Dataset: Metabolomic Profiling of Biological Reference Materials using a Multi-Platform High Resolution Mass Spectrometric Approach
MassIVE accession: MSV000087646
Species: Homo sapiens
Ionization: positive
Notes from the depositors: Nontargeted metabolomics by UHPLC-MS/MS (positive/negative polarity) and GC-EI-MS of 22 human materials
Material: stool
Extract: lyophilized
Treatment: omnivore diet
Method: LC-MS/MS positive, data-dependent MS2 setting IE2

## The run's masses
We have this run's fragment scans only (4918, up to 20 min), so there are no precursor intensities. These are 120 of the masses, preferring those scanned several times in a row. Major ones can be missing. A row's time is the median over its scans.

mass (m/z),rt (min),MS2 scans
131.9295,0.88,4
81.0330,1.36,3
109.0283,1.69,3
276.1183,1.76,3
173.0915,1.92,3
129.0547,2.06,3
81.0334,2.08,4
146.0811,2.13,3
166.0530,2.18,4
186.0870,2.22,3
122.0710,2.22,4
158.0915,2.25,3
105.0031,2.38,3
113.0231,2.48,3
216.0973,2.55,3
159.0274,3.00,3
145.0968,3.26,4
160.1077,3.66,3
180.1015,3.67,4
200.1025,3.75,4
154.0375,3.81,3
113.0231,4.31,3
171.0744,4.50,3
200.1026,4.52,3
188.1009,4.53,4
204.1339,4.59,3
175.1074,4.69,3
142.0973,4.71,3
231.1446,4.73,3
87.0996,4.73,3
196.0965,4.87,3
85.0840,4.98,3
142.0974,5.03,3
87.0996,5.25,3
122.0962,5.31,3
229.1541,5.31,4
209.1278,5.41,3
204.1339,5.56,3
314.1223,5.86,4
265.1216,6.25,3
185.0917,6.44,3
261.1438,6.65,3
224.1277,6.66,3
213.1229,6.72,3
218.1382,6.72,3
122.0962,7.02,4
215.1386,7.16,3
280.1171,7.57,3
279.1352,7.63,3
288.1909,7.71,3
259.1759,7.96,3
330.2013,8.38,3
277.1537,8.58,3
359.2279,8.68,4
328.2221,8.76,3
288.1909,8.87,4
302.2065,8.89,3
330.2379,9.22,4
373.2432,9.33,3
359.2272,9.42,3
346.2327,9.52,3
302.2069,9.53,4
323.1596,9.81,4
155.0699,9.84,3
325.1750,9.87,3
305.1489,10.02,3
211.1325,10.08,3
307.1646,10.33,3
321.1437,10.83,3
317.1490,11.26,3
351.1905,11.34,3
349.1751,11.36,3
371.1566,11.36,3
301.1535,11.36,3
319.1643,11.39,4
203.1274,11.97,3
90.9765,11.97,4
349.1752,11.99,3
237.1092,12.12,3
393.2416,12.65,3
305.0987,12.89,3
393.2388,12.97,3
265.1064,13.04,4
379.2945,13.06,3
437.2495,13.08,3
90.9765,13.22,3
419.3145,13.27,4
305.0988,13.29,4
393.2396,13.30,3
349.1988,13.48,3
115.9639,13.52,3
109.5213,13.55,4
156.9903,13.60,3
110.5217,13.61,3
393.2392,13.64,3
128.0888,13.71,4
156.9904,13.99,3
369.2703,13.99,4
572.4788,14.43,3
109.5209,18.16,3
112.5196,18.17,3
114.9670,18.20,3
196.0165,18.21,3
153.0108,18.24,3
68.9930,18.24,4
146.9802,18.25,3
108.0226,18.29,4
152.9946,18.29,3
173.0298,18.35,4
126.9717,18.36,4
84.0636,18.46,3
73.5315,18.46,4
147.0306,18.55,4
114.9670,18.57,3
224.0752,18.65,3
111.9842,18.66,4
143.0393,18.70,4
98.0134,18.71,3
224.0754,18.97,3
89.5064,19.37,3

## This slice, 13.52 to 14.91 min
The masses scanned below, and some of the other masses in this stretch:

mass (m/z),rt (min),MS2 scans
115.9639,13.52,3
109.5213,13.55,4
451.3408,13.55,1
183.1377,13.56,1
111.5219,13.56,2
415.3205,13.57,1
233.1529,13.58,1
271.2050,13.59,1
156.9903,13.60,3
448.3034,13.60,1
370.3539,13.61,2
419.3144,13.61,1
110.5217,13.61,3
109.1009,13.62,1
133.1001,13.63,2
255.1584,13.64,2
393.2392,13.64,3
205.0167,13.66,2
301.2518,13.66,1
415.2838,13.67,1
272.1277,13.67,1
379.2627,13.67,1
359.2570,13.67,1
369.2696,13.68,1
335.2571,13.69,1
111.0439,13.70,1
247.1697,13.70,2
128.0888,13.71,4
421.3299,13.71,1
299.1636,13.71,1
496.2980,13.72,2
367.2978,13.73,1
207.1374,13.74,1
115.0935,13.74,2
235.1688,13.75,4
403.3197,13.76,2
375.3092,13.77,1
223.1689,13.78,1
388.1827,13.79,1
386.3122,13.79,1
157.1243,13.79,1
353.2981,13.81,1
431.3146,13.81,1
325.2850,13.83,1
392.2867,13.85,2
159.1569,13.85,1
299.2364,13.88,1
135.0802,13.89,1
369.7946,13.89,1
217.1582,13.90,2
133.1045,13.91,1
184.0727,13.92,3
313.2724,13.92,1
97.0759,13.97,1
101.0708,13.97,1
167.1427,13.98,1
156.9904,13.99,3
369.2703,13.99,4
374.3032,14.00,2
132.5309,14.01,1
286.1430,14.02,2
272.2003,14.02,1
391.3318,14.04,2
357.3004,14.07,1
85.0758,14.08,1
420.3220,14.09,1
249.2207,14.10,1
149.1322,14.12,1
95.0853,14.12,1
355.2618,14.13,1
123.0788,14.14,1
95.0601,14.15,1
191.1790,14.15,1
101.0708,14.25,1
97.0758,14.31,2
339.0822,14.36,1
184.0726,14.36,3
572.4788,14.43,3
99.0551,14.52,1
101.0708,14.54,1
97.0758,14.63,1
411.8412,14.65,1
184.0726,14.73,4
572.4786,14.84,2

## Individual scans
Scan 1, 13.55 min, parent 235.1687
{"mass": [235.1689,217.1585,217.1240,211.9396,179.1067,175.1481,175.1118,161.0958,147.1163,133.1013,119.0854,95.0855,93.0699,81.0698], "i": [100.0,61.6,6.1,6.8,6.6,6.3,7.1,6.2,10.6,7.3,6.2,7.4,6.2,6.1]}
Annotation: Ion C15H23O2+, likely [M+H]+ of C15H22O2; structure open. Confidence 0.85.
Peak formulas, by exact mass:
- 81.0698: C6H9+
- 93.0699: C7H9+
- 95.0855: C7H11+
- 119.0854: C9H11+
- 133.1013: C10H13+
- 147.1163: C11H15+ loss of C4H8O2
- 161.0958: C11H13O+ loss of C4H10O
- 175.1118: C12H15O+ loss of C3H8O
- 175.1481: C13H19+ loss of C2H4O2
- 179.1067: C11H15O2+ loss of C4H8
- 217.1585: C15H21O+ loss of H2O
- 235.1689: C15H23O2+ (precursor)
Ranked candidates for C15H22O2 [M+H]+:
- Valerenic acid, CC(=CC1CCC(C)C2CCC(C)=C12)C(=O)O: 0.46
- CC1CCC(C(C)C)CC2C(C(=O)O)=CC=C12: 0.06
- 3,7,11-trimethyldodeca-2,4,6,10-tetraenoic acid, CC(C)=CCCC(C)=CC=CC(C)=CC(=O)O: 0.03
- none of these: 0.45

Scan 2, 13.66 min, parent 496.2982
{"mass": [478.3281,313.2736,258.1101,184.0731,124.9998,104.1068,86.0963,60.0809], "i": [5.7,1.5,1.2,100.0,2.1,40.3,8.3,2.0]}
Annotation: By mass alone: 104.1068 C5H14NO+, 86.0963 C5H12N+. Possible markers: 104.1068 (choline). No confident formula. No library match.

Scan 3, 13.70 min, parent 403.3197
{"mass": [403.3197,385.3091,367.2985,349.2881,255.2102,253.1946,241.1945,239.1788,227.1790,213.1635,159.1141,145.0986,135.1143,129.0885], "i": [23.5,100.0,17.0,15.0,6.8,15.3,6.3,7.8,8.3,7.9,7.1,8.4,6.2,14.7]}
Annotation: Ion formula C26H43O3+; adduct and structure open. Confidence 1.00. Likely class: Steroids and steroid derivatives.
Peak formulas, by exact mass:
- 213.1635: C16H21+
- 227.1790: C17H23+
- 241.1945: C18H25+
- 255.2102: C19H27+
- 349.2881: C26H37+ loss of 3 H2O
- 367.2985: C26H39O+ loss of 2 H2O
- 385.3091: C26H41O2+ loss of H2O
- 403.3197: C26H43O3+ (precursor)

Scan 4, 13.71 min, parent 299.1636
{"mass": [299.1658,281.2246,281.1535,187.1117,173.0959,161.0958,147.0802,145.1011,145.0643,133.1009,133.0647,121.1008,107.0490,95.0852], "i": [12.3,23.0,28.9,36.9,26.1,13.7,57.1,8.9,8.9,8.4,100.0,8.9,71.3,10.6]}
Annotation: Ion formula C19H23O3+; adduct and structure open. Confidence 1.00.
Peak formulas, by exact mass:
- 95.0852: C7H11+
- 107.0490: C7H7O+
- 121.1008: C9H13+
- 133.0647: C9H9O+
- 133.1009: C10H13+
- 145.0643: C10H9O+
- 145.1011: C11H13+
- 147.0802: C10H11O+
- 161.0958: C11H13O+
- 173.0959: C12H13O+
- 187.1117: C13H15O+
- 281.1535: C19H21O2+ loss of H2O
- 299.1658: C19H23O3+ (precursor)

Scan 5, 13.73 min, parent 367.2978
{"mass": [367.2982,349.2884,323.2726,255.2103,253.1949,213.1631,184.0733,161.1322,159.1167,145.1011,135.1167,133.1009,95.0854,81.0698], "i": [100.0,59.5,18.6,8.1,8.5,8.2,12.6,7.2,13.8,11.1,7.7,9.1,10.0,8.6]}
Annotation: Ion formula C26H39O+; adduct and structure open. Confidence 0.97. Likely class: Steroids and steroid derivatives.
Peak formulas, by exact mass:
- 81.0698: C6H9+
- 95.0854: C7H11+
- 133.1009: C10H13+
- 135.1167: C10H15+
- 145.1011: C11H13+
- 159.1167: C12H15+
- 161.1322: C12H17+
- 213.1631: C16H21+
- 253.1949: C19H25+
- 255.2103: C19H27+
- 323.2726: C24H35+ loss of C2H4O
- 349.2884: C26H37+ loss of H2O
- 367.2982: C26H39O+ (precursor)

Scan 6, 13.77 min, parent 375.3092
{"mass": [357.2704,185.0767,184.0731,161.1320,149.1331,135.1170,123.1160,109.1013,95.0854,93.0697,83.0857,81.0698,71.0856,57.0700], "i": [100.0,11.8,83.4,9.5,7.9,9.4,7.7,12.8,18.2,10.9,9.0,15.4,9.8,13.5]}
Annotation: By mass alone: 161.1320 C12H17+, 135.1170 C10H15+, 109.1013 C8H13+, 95.0854 C7H11+, 93.0697 C7H9+, 83.0857 C6H11+, 81.0698 C6H9+, 71.0856 C5H11+, 57.0700 C4H9+. No confident formula. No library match.

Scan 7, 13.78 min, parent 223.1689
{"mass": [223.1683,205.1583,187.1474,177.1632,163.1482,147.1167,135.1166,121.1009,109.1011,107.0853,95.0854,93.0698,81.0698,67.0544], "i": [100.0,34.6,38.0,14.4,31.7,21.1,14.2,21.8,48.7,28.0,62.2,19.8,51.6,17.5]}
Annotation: Neutral losses: H2O to 205.1583, 2 H2O to 187.1474, CH2O2 to 177.1632, C2H4O2 to 163.1482. By mass alone: 163.1482 C12H19+, 147.1167 C11H15+, 135.1166 C10H15+, 121.1009 C9H13+, 109.1011 C8H13+, 107.0853 C8H11+, 95.0854 C7H11+, 93.0698 C7H9+, 81.0698 C6H9+, 67.0544 C5H7+. No confident formula. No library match.

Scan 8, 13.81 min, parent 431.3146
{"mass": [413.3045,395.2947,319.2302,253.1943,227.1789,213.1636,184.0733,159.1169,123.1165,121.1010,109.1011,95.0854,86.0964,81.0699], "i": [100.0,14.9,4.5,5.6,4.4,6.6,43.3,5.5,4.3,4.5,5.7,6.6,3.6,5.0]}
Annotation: Precursor ion composition C27H43O4+; no structure assigned.
Peak formulas, by exact mass:
- 81.0699: C6H9+
- 95.0854: C7H11+
- 109.1011: C8H13+
- 121.1010: C9H13+
- 123.1165: C9H15+
- 159.1169: C12H15+
- 213.1636: C16H21+
- 227.1789: C17H23+
- 253.1943: C19H25+
- 395.2947: C27H39O2+ loss of 2 H2O
- 413.3045: C27H41O3+ loss of H2O

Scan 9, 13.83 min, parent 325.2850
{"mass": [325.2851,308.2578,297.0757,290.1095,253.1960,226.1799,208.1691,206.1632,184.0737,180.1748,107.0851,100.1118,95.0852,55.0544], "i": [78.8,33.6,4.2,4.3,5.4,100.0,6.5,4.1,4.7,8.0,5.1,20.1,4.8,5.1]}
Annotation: Ion formula C19H37N2O2+; adduct and structure open. Confidence 0.98.
Peak formulas, by exact mass:
- 55.0544: C4H7+
- 95.0852: C7H11+
- 100.1118: C6H14N+
- 107.0851: C8H11+
- 180.1748: C12H22N+
- 208.1691: C13H22NO+
- 226.1799: C13H24NO2+ loss of C6H13N
- 308.2578: C19H34NO2+ loss of NH3
- 325.2851: C19H37N2O2+ (precursor)

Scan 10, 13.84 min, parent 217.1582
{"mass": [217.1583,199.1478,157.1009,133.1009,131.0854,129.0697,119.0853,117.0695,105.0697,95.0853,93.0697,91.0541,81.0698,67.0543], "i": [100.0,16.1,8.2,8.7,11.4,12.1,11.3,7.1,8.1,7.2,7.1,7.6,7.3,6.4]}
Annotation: Ion formula C15H21O+; adduct and structure open. Confidence 1.00.
Peak formulas, by exact mass:
- 67.0543: C5H7+
- 81.0698: C6H9+
- 91.0541: C7H7+
- 93.0697: C7H9+
- 95.0853: C7H11+
- 105.0697: C8H9+
- 117.0695: C9H9+
- 119.0853: C9H11+ loss of C6H10O
- 129.0697: C10H9+ loss of C5H12O
- 131.0854: C10H11+ loss of C5H10O
- 133.1009: C10H13+ loss of C5H8O
- 157.1009: C12H13+ loss of C3H8O
- 199.1478: C15H19+ loss of H2O
- 217.1583: C15H21O+ (precursor)

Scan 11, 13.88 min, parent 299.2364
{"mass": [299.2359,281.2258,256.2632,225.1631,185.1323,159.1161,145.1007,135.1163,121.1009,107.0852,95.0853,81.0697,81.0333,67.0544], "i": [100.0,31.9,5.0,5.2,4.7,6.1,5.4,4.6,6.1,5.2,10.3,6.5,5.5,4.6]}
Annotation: Ion formula C21H31O+; adduct and structure open. Confidence 1.00. Likely class: Steroids and steroid derivatives.
Peak formulas, by exact mass:
- 67.0544: C5H7+
- 81.0333: C5H5O+
- 81.0697: C6H9+
- 95.0853: C7H11+
- 107.0852: C8H11+
- 121.1009: C9H13+
- 135.1163: C10H15+
- 145.1007: C11H13+
- 159.1161: C12H15+
- 185.1323: C14H17+
- 225.1631: C17H21+ loss of C4H10O
- 281.2258: C21H29+ loss of H2O
- 299.2359: C21H31O+ (precursor)

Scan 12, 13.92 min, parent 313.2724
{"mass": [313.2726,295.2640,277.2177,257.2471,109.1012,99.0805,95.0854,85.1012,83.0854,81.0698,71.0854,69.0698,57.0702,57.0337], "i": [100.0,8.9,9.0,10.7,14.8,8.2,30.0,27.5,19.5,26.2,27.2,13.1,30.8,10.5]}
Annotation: Likely the lipid MG 16:0 (C19H38O4, [M+H-H2O]+). Confidence 0.87.
Peak formulas, by exact mass:
- 57.0337: C3H5O+
- 57.0702: C4H9+
- 69.0698: C5H9+
- 71.0854: C5H11+
- 81.0698: C6H9+
- 83.0854: C6H11+
- 85.1012: C6H13+
- 95.0854: C7H11+
- 99.0805: C6H11O+
- 109.1012: C8H13+
- 257.2471: C16H33O2+ loss of C3H4O
- 313.2726: C19H37O3+ (precursor)

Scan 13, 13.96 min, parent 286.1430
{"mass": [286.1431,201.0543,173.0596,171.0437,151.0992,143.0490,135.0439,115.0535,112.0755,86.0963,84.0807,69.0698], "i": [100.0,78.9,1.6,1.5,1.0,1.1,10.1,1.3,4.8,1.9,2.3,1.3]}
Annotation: Putatively Piperine (C17H19NO3, [M+H]+): O=C(C=CC=Cc1ccc2c(c1)OCO2)N1CCCCC1. Class: Alkaloids and derivatives.
Peak formulas, by exact mass:
- 84.0807: C5H10N+ tetrahydropyridinium (piperidine type)
- 86.0963: C5H12N+
- 112.0755: C6H10NO+
- 115.0535: C9H7+
- 135.0439: C8H7O2+
- 143.0490: C10H7O+
- 171.0437: C11H7O2+
- 173.0596: C11H9O2+
- 201.0543: C12H9O3+ loss of C5H11N
- 286.1431: C17H20NO3+ (precursor)

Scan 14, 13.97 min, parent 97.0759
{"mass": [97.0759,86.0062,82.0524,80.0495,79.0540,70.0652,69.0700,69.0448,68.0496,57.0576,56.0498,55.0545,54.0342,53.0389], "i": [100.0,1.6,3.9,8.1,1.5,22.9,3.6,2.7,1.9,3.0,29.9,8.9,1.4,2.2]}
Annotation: Ion formula C5H9N2+; adduct and structure open. Confidence 1.00.
Peak formulas, by exact mass:
- 53.0389: C4H5+ loss of CH4N2
- 54.0342: C3H4N+ loss of C2H5N
- 55.0545: C4H7+ loss of CH2N2
- 56.0498: C3H6N+ loss of C2H3N
- 68.0496: C4H6N+ loss of CH3N
- 69.0448: C3H5N2+ loss of C2H4
- 70.0652: C4H8N+ loss of HCN
- 80.0495: C5H6N+ loss of NH3
- 97.0759: C5H9N2+ (precursor)

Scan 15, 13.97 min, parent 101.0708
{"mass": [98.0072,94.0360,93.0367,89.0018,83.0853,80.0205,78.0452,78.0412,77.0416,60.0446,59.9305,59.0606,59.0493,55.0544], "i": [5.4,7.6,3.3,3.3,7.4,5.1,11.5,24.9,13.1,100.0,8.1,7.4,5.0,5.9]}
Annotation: Ion formula C4H9N2O+; adduct and structure open. Confidence 0.94.
Peak formulas, by exact mass:
- 59.0493: C3H7O+ loss of CH2N2
- 59.0606: C2H7N2+ loss of C2H2O
- 60.0446: C2H6NO+ loss of C2H3N

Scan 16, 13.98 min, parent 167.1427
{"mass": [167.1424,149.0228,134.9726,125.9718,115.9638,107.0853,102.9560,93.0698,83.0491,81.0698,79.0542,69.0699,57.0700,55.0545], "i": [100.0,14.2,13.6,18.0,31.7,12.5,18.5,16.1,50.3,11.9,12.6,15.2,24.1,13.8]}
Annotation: Ion formula C11H19O+; adduct and structure open. Confidence 0.99.
Peak formulas, by exact mass:
- 55.0545: C4H7+
- 57.0700: C4H9+
- 69.0699: C5H9+ loss of C6H10O
- 79.0542: C6H7+ loss of C5H12O
- 81.0698: C6H9+ loss of C5H10O
- 83.0491: C5H7O+ loss of C6H12
- 93.0698: C7H9+ loss of C4H10O
- 107.0853: C8H11+ loss of C3H8O
- 167.1424: C11H19O+ (precursor)
Ranked candidates for C11H18O [M+H]+:
- 6-methyl-2-methylidene-3-propan-2-ylcyclohexan-1-one, C=C1C(=O)C(C)CCC1C(C)C: 0.10
- 2-ethenyl-3,3-diethyl-2-methylcyclobutan-1-one, C=CC1(C)C(=O)CC1(CC)CC: 0.04
- 5-(4-methylpent-3-enyl)-3,6-dihydro-2H-pyran, CC(C)=CCCC1=CCCOC1: 0.04
- none of these: 0.82

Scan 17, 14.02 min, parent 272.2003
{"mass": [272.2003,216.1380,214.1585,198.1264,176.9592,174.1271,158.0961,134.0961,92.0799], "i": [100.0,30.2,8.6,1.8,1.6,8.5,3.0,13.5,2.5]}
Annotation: Ion C18H26NO+, likely [M+H]+ of C18H25NO; structure open. Confidence 0.92.
Peak formulas, by exact mass:
- 134.0961: C9H12N+
- 158.0961: C11H12N+
- 174.1271: C12H16N+ loss of C6H10O
- 198.1264: C14H16N+ loss of C4H10O
- 214.1585: C15H20N+ loss of C3H6O
- 216.1380: C14H18NO+ loss of C4H8
- 272.2003: C18H26NO+ (precursor)

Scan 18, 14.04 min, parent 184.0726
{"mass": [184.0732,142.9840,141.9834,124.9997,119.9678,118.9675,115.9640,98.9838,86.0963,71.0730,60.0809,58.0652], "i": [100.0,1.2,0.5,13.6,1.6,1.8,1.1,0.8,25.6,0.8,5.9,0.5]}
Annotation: Ion formula C5H15NO4P+; adduct and structure open. Confidence 1.00.
Peak formulas, by exact mass:
- 60.0809: C3H10N+
- 86.0963: C5H12N+ loss of H3PO4
- 124.9997: C2H6O4P+ loss of C3H9N
- 184.0732: C5H15NO4P+ (precursor)

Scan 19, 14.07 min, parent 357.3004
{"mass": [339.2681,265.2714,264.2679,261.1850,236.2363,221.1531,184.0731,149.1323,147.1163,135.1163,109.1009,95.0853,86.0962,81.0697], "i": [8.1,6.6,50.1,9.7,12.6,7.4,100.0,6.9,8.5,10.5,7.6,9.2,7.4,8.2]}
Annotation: By mass alone: 149.1323 C11H17+, 147.1163 C11H15+, 135.1163 C10H15+, 109.1009 C8H13+, 95.0853 C7H11+, 86.0962 C5H12N+, 81.0697 C6H9+. No confident formula. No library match.

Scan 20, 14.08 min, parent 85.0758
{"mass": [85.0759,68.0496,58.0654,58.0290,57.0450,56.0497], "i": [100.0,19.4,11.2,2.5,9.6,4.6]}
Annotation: Ion formula C4H9N2+; adduct and structure open. Confidence 1.00.
Peak formulas, by exact mass:
- 56.0497: C3H6N+ loss of CH3N
- 57.0450: C2H5N2+ loss of C2H4
- 58.0654: C3H8N+ loss of HCN
- 68.0496: C4H6N+ loss of NH3
- 85.0759: C4H9N2+ (precursor)
Ranked candidates for C4H8N2 [M+H]+:
- 4-aminobutanenitrile, N#CCCCN: 0.11
- 2-methylpropane-1,3-diimine, CC(C=N)C=N: 0.04
- none of these: 0.85

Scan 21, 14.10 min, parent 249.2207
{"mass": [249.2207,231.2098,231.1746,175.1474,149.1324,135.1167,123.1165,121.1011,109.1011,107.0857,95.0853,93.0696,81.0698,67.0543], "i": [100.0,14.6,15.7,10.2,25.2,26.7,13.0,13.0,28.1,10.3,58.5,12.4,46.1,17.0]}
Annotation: Ion formula C17H29O+; adduct and structure open. Confidence 1.00.
Peak formulas, by exact mass:
- 67.0543: C5H7+
- 81.0698: C6H9+
- 93.0696: C7H9+
- 95.0853: C7H11+
- 107.0857: C8H11+
- 109.1011: C8H13+
- 121.1011: C9H13+
- 123.1165: C9H15+
- 135.1167: C10H15+
- 149.1324: C11H17+
- 175.1474: C13H19+ loss of C4H10O
- 231.2098: C17H27+ loss of H2O
- 249.2207: C17H29O+ (precursor)

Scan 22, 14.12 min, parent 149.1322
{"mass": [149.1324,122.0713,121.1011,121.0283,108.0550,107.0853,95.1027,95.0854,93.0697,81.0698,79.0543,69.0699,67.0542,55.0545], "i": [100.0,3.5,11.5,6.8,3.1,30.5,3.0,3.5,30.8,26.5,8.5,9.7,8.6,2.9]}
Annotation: Ion formula C11H17+; adduct and structure open. Confidence 1.00.
Peak formulas, by exact mass:
- 55.0545: C4H7+ loss of C7H10
- 67.0542: C5H7+ loss of C6H10
- 69.0699: C5H9+ loss of C6H8
- 79.0543: C6H7+ loss of C5H10
- 81.0698: C6H9+ loss of C5H8
- 93.0697: C7H9+ loss of C4H8
- 95.0854: C7H11+ loss of C4H6
- 107.0853: C8H11+ loss of C3H6
- 121.1011: C9H13+ loss of C2H4
- 149.1324: C11H17+ (precursor)

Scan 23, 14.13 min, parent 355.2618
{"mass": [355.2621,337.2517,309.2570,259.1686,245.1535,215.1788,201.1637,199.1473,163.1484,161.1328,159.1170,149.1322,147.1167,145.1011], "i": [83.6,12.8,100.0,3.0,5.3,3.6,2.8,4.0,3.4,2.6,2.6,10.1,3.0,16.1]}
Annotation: Ion formula C24H35O2+; adduct and structure open. Confidence 1.00. Likely class: Steroids and steroid derivatives.
Peak formulas, by exact mass:
- 145.1011: C11H13+
- 149.1322: C11H17+
- 245.1535: C16H21O2+
- 309.2570: C23H33+ loss of CH2O2
- 337.2517: C24H33O+ loss of H2O
- 355.2621: C24H35O2+ (precursor)

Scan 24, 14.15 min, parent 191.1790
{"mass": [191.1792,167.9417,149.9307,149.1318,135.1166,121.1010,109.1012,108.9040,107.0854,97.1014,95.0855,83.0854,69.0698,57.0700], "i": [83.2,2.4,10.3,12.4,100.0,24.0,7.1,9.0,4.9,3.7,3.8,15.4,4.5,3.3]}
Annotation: Ion formula C14H23+; adduct and structure open. Confidence 1.00.
Peak formulas, by exact mass:
- 69.0698: C5H9+
- 83.0854: C6H11+
- 107.0854: C8H11+ loss of C6H12
- 109.1012: C8H13+ loss of C6H10
- 121.1010: C9H13+ loss of C5H10
- 135.1166: C10H15+ loss of C4H8
- 149.1318: C11H17+ loss of C3H6
- 191.1792: C14H23+ (precursor)

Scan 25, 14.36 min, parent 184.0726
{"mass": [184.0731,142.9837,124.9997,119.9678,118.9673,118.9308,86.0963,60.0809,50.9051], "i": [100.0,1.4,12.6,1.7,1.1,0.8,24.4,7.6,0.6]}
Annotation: C5H15NO4P, seen as [M]+; assigned to Phosphocholine, C[N+](C)(C)CCOP(=O)([O-])O. Confidence 0.94.
Peak formulas, by exact mass:
- 60.0809: C3H10N+ protonated trimethylamine
- 86.0963: C5H12N+ loss of H3PO4
- 124.9997: C2H6O4P+ loss of C3H9N
- 184.0731: C5H15NO4P+ (precursor)
Ranked candidates for C5H14NO4P [M]+:
- Phosphocholine, C[N+](C)(C)CCOP(=O)([O-])O: 0.94
- none of these: 0.06

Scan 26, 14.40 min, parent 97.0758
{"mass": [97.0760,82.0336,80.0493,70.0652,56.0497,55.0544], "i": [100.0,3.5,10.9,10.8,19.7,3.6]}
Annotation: Ion formula C5H9N2+; adduct and structure open. Confidence 1.00.
Peak formulas, by exact mass:
- 55.0544: C4H7+ loss of CH2N2
- 56.0497: C3H6N+ loss of C2H3N
- 70.0652: C4H8N+ loss of HCN
- 80.0493: C5H6N+ loss of NH3
- 97.0760: C5H9N2+ (precursor)

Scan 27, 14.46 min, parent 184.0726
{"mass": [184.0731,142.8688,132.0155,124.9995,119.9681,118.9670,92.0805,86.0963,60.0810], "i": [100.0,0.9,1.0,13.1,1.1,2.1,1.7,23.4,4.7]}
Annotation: C5H15NO4P, seen as [M]+; assigned to Phosphocholine, C[N+](C)(C)CCOP(=O)([O-])O. Confidence 0.94.
Peak formulas, by exact mass:
- 60.0810: C3H10N+ protonated trimethylamine
- 86.0963: C5H12N+ loss of H3PO4
- 124.9995: C2H6O4P+ loss of C3H9N
- 184.0731: C5H15NO4P+ (precursor)
Ranked candidates for C5H14NO4P [M]+:
- Phosphocholine, C[N+](C)(C)CCOP(=O)([O-])O: 0.94
- none of these: 0.06

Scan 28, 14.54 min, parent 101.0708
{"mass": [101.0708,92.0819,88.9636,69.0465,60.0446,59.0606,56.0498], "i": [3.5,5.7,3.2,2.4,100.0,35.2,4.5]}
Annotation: Ion formula C4H9N2O+; adduct and structure open. Confidence 1.00.
Peak formulas, by exact mass:
- 56.0498: C3H6N+ loss of CH3NO
- 59.0606: C2H7N2+ loss of C2H2O
- 60.0446: C2H6NO+ loss of C2H3N
- 101.0708: C4H9N2O+ (precursor)

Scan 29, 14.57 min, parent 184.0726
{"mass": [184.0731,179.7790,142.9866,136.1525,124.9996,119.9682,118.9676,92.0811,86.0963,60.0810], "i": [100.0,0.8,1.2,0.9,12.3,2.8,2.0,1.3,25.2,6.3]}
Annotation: C5H15NO4P, seen as [M]+; assigned to Phosphocholine, C[N+](C)(C)CCOP(=O)([O-])O. Confidence 0.94.
Peak formulas, by exact mass:
- 60.0810: C3H10N+ protonated trimethylamine
- 86.0963: C5H12N+ loss of H3PO4
- 124.9996: C2H6O4P+ loss of C3H9N
- 184.0731: C5H15NO4P+ (precursor)
Ranked candidates for C5H14NO4P [M]+:
- Phosphocholine, C[N+](C)(C)CCOP(=O)([O-])O: 0.94
- none of these: 0.06

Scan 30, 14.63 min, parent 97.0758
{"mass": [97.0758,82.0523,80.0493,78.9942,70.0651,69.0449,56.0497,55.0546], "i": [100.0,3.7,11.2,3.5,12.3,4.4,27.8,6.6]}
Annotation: Ion formula C5H9N2+; adduct and structure open. Confidence 1.00.
Peak formulas, by exact mass:
- 55.0546: C4H7+ loss of CH2N2
- 56.0497: C3H6N+ loss of C2H3N
- 69.0449: C3H5N2+ loss of C2H4
- 70.0651: C4H8N+ loss of HCN
- 80.0493: C5H6N+ loss of NH3
- 97.0758: C5H9N2+ (precursor)

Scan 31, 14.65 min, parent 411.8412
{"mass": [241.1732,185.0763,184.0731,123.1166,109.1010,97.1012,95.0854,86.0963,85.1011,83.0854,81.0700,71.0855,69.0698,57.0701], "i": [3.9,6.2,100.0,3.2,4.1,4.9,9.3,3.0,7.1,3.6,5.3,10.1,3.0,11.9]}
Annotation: By mass alone: 95.0854 C7H11+, 85.1011 C6H13+, 81.0700 C6H9+, 71.0855 C5H11+, 57.0701 C4H9+. No confident formula. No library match.

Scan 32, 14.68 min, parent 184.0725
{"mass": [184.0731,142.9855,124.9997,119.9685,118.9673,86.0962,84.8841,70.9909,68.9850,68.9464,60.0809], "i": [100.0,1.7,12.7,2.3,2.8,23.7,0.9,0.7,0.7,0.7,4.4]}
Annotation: C5H15NO4P, seen as [M]+; assigned to Phosphocholine, C[N+](C)(C)CCOP(=O)([O-])O. Confidence 0.93.
Peak formulas, by exact mass:
- 60.0809: C3H10N+ protonated trimethylamine
- 86.0962: C5H12N+ loss of H3PO4
- 124.9997: C2H6O4P+ loss of C3H9N
- 184.0731: C5H15NO4P+ (precursor)
Ranked candidates for C5H14NO4P [M]+:
- Phosphocholine, C[N+](C)(C)CCOP(=O)([O-])O: 0.93
- none of these: 0.07

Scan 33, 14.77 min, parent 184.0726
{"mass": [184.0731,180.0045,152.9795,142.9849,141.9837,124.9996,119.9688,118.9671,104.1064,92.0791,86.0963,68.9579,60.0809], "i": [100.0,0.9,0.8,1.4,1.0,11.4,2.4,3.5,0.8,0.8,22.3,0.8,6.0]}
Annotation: C5H15NO4P, seen as [M]+; assigned to Phosphocholine, C[N+](C)(C)CCOP(=O)([O-])O. Confidence 0.93.
Peak formulas, by exact mass:
- 60.0809: C3H10N+ protonated trimethylamine
- 86.0963: C5H12N+ loss of H3PO4
- 124.9996: C2H6O4P+ loss of C3H9N
- 184.0731: C5H15NO4P+ (precursor)
Ranked candidates for C5H14NO4P [M]+:
- Phosphocholine, C[N+](C)(C)CCOP(=O)([O-])O: 0.93
- none of these: 0.07

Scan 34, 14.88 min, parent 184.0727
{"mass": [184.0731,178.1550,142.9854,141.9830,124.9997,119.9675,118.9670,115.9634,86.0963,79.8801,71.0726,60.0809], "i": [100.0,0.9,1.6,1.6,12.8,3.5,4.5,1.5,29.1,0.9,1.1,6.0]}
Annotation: Ion formula C5H15NO4P+; adduct and structure open. Confidence 1.00. Likely class: Organonitrogen compounds.
Peak formulas, by exact mass:
- 60.0809: C3H10N+
- 86.0963: C5H12N+ loss of H3PO4
- 124.9997: C2H6O4P+ loss of C3H9N
- 184.0731: C5H15NO4P+ (precursor)

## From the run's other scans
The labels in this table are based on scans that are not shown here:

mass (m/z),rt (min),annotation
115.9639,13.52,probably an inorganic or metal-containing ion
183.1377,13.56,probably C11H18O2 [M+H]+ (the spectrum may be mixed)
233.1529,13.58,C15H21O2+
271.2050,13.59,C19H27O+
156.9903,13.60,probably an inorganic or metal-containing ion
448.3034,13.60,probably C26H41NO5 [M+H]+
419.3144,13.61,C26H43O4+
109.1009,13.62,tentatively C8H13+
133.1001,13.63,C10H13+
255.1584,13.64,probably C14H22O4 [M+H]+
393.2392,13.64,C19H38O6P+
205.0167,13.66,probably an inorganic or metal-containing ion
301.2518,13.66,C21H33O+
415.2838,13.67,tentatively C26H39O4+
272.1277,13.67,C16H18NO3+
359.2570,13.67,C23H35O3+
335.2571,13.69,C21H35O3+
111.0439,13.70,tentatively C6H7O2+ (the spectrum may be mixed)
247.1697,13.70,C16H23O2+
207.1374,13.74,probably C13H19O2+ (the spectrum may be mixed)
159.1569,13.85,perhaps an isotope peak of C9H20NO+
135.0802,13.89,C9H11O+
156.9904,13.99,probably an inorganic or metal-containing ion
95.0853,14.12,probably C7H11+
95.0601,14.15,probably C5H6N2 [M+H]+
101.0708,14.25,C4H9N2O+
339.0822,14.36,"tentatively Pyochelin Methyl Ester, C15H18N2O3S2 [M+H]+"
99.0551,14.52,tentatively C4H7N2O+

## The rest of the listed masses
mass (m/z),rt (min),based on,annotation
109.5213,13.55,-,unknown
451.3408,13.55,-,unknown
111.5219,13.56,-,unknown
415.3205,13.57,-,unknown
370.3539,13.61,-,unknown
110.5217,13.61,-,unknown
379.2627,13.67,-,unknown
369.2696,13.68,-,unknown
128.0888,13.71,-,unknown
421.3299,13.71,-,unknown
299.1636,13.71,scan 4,C19H23O3+
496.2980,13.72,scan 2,unknown
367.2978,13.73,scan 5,C26H39O+
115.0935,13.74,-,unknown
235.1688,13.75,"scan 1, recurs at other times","probably C15H22O2 [M+H]+ (perhaps background, or a peak's tail)"
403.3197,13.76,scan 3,C26H43O3+
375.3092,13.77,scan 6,unknown
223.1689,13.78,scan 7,unknown
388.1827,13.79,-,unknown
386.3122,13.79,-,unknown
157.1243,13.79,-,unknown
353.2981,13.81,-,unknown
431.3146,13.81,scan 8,C27H43O4+
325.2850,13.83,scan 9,C19H37N2O2+
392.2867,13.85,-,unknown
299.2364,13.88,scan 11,C21H31O+
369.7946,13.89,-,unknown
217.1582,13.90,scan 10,C15H21O+
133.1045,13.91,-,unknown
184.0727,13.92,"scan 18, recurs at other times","C5H15NO4P+ (perhaps background, or a peak's tail)"
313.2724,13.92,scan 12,"likely MG 16:0, C19H38O4 [M+H-H2O]+"
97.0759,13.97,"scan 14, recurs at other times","C5H9N2+ (perhaps background, or a peak's tail)"
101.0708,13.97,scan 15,C4H9N2O+
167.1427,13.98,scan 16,C11H19O+
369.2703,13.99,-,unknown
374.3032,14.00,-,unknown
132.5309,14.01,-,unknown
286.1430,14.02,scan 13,"putatively Piperine, C17H19NO3 [M+H]+"
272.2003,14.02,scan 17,probably C18H25NO [M+H]+
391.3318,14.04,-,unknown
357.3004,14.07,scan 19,unknown
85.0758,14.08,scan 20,C4H9N2+
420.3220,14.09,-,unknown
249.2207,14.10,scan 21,C17H29O+
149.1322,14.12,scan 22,C11H17+
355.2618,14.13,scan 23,C24H35O2+
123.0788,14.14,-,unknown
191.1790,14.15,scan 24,C14H23+
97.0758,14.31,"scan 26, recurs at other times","C5H9N2+ (perhaps background, or a peak's tail)"
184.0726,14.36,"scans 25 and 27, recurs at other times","Phosphocholine, C5H15NO4P [M]+ (perhaps background, or a peak's tail)"
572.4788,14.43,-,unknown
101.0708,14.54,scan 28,C4H9N2O+
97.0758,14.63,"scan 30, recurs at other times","C5H9N2+ (perhaps background, or a peak's tail)"
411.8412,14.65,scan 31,unknown
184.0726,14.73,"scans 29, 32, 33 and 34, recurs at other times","Phosphocholine, C5H15NO4P [M]+ (perhaps background, or a peak's tail)"
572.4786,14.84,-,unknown